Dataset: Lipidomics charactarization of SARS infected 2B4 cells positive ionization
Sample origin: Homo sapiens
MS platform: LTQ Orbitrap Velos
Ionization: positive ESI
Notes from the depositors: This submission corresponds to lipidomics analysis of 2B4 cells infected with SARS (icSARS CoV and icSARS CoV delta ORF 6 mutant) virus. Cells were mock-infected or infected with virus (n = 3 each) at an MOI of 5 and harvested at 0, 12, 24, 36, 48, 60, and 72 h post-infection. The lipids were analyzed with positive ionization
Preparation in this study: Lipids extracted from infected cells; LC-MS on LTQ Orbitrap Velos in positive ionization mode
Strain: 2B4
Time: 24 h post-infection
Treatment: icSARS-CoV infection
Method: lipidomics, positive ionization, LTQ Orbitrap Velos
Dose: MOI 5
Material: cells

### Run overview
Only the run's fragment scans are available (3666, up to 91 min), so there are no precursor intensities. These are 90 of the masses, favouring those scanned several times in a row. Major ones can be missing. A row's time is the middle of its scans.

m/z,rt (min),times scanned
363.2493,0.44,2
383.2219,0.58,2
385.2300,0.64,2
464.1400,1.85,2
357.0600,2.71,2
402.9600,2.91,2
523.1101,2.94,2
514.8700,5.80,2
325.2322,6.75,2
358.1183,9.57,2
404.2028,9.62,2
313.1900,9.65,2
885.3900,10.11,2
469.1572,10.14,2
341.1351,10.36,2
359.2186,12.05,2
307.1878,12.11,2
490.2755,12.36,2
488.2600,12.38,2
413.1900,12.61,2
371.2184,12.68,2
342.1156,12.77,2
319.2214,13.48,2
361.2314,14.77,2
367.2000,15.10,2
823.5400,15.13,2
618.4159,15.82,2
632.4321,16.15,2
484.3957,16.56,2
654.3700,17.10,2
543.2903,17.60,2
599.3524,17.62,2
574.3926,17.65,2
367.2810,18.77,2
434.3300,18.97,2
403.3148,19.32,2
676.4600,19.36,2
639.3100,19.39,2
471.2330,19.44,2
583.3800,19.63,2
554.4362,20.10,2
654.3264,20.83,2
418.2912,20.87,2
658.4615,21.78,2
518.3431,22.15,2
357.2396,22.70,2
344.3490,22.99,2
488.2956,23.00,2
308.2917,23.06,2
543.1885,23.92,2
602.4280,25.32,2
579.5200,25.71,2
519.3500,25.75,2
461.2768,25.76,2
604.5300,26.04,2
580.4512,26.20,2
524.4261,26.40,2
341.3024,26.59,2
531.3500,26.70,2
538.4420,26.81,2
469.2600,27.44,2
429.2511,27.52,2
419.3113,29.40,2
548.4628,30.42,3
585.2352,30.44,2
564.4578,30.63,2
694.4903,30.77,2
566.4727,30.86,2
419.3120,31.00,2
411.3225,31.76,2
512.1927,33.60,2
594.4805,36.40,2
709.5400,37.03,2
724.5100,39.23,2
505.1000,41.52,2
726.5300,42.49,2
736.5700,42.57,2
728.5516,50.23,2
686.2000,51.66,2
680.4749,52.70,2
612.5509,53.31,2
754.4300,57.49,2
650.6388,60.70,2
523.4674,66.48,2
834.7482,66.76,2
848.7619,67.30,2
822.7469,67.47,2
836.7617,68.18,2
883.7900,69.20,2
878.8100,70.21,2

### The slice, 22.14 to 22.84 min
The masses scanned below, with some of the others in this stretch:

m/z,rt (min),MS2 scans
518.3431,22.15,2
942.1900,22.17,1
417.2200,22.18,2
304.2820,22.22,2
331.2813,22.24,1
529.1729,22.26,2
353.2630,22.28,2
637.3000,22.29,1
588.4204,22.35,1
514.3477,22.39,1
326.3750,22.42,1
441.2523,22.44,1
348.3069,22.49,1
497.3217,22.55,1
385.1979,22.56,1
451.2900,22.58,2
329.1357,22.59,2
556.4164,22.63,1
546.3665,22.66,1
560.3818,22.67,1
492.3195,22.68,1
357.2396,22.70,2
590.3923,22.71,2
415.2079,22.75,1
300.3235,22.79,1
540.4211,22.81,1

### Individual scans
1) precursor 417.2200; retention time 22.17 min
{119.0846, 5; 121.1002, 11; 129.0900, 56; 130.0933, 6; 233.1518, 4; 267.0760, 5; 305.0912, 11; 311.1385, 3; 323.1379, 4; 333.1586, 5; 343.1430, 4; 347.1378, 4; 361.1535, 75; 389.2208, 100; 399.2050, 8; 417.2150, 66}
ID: Small ions: 129.0900 C7H13O2+, 121.1002 C9H13+, 119.0846 C9H11+.

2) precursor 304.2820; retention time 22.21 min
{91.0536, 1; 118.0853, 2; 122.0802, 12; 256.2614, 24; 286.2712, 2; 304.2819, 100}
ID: Tentatively N,N-bis(2-hydroxyethyl)tridecan-1-amine oxide, CCCCCCCCCCCCC[N+]([O-])(CCO)CCO or a related isomer (C17H37NO3, [M+H]+). Confidence 0.52.
Candidates for C17H37NO3 [M+H]+, with the chance of each: N,N-bis(2-hydroxyethyl)tridecan-1-amine oxide, CCCCCCCCCCCCC[N+]([O-])(CCO)CCO, p=0.40; not listed, p=0.60

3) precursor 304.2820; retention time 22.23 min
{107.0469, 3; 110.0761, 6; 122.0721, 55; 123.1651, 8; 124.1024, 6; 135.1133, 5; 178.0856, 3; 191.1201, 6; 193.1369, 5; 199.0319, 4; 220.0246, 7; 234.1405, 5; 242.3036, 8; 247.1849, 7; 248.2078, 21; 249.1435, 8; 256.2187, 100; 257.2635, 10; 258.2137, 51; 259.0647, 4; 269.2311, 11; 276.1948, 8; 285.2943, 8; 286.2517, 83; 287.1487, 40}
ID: Ion formula C17H38NO3+; adduct and structure open. A better scan would help confirm this.

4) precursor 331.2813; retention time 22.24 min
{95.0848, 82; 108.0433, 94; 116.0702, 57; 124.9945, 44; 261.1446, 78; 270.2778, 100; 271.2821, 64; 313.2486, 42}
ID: Tentative composition C19H39O4+. A better scan would help confirm this.

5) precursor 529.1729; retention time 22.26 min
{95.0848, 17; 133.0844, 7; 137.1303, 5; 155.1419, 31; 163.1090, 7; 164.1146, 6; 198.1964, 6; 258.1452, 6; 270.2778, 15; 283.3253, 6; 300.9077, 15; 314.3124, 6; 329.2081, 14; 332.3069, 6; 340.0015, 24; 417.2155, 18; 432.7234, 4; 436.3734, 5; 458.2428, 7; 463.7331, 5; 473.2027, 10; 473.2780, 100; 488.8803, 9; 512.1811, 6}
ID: Small ions: 155.1419 C10H19O+, 95.0848 C7H11+.

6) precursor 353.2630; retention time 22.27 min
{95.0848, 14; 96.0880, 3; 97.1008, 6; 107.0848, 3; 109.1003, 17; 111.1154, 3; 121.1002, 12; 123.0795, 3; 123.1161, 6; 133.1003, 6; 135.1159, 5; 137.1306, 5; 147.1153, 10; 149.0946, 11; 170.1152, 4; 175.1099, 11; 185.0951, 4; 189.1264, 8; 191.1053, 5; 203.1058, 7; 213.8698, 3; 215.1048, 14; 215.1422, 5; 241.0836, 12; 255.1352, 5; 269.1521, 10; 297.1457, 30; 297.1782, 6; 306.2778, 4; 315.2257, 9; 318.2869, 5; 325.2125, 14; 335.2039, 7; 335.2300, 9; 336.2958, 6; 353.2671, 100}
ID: Small ions: 147.1153 C11H15+, 123.1161 C9H15+, 121.1002 C9H13+, 109.1003 C8H13+, 95.0848 C7H11+.

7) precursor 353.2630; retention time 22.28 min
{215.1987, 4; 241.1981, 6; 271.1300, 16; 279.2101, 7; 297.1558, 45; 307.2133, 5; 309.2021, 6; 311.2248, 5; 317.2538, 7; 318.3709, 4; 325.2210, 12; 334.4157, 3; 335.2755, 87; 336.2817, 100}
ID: Tentative composition C19H38NaO4+. This ion alone may not settle the call. Some main peaks are unassigned, so the spectrum may be mixed.

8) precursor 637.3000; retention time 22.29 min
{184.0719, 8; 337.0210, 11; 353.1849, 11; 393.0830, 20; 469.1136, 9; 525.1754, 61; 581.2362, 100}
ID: [M+H]+ of C33H50O8P2; best candidate, uncertain: CC(C)(C)c1ccc(OP2(=O)OCC3(CO2)COP(=O)(Oc2ccc(C(C)(C)C)cc2C(C)(C)C)OC3)c(C(C)(C)C)c1. A better scan would help confirm this. Confidence 0.60.
Candidates for C33H50O8P2 [M+H]+, with the chance of each: CC(C)(C)c1ccc(OP2(=O)OCC3(CO2)COP(=O)(Oc2ccc(C(C)(C)C)cc2C(C)(C)C)OC3)c(C(C)(C)C)c1, p=0.60; not listed, p=0.40

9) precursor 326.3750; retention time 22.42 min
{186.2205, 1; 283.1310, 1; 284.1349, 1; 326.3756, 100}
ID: Likely Didecyl-dimethylammonium, CCCCCCCCCC[N+](C)(C)CCCCCCCCCC or a close isomer (C22H48N, [M]+).

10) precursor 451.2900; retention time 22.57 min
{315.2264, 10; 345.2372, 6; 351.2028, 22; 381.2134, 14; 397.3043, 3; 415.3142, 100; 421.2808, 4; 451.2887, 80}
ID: Candidate ion formulas, none certain: C22H44ClN2O5+ 0.08. Losses from the precursor: HCl to 415.3142.

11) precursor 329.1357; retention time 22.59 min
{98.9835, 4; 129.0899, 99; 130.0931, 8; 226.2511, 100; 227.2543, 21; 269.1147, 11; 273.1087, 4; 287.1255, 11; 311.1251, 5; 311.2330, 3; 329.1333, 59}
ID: Tentative composition C19H21O5+. A better scan would help confirm this.

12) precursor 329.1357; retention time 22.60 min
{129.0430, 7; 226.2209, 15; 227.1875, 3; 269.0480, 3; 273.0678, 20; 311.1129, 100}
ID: Tentative composition C19H21O5+. A better scan would help confirm this. Some main peaks are unassigned, so the spectrum may be mixed.

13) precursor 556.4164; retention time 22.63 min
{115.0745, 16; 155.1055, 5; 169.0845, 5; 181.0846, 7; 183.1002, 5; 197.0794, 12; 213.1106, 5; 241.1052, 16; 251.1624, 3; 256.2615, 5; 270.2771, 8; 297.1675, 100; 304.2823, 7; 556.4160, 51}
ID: Tentative composition C31H58NO7+. Confidence 0.64.

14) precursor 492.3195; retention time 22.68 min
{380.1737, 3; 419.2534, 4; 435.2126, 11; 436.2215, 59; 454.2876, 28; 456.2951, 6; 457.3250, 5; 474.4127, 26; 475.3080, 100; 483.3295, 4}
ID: Tentative composition C28H47NO4P+. This ion alone may not settle the call. Some main peaks are unassigned, so the spectrum may be mixed.

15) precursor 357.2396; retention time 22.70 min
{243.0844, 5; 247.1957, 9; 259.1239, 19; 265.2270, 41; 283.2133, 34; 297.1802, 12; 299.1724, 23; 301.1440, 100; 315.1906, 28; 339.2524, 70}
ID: Ion formula C23H33O3+; adduct and structure open. A better scan would help confirm this. Some main peaks are unassigned, so the spectrum may be mixed.

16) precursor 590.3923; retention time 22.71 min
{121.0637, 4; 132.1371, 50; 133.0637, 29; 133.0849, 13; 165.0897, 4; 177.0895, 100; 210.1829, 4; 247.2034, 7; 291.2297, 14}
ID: Small ions: 133.0849 C6H13O3+, 132.1371 C7H18NO+.

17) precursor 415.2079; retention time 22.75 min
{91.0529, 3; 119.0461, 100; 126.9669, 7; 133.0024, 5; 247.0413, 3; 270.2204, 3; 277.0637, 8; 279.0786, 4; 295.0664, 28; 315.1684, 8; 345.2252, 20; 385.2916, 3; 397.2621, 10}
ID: Tentative composition C24H31O6+. A better scan would help confirm this. Some main peaks are unassigned, so the spectrum may be mixed.

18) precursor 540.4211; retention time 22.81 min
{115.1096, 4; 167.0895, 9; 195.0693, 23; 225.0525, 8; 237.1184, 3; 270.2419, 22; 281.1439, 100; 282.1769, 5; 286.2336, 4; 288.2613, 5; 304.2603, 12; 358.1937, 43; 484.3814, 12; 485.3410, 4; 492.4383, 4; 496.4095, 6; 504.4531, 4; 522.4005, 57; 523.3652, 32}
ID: Tentative composition C31H58NO6+. A better scan would help confirm this. Some main peaks are unassigned, so the spectrum may be mixed.

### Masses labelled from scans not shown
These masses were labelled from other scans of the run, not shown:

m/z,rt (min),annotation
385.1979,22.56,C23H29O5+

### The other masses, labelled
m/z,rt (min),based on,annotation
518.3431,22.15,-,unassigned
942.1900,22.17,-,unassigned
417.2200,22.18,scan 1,unassigned
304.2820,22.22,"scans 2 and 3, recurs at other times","tentatively N,N-bis(2-hydroxyethyl)tridecan-1-amine oxide or an isomer, C17H37NO3 [M+H]+, usually a lab contaminant (perhaps background, or a peak's tail)"
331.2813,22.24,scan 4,tentatively C19H39O4+
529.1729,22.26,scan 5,unassigned
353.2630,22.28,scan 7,tentatively C19H38NaO4+ (the spectrum may be mixed)
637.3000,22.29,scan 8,"tentatively CC(C)(C)c1ccc(OP2(=O)OCC3(CO2)COP(=O)(Oc2ccc(C(C)(C)C)cc2C(C)(C)C)OC3)c(C(C)(C)C)c1, C33H50O8P2 [M+H]+, usually a lab contaminant"
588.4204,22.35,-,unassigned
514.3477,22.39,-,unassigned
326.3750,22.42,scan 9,"likely Didecyl-dimethylammonium or an isomer, C22H48N [M]+, usually a lab contaminant"
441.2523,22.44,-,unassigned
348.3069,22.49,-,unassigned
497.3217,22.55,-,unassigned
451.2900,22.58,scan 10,unassigned
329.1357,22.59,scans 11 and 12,tentatively C19H21O5+
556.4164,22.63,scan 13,tentatively C31H58NO7+
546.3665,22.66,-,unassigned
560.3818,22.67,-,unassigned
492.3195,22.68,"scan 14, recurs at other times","tentatively C28H47NO4P+ (the spectrum may be mixed) (perhaps background, or a peak's tail)"
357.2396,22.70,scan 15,probably C23H33O3+ (the spectrum may be mixed)
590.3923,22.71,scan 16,unassigned
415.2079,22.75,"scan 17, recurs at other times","tentatively C24H31O6+ (the spectrum may be mixed) (perhaps background, or a peak's tail)"
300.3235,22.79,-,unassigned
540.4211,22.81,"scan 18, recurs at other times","tentatively C31H58NO6+ (the spectrum may be mixed) (perhaps background, or a peak's tail)"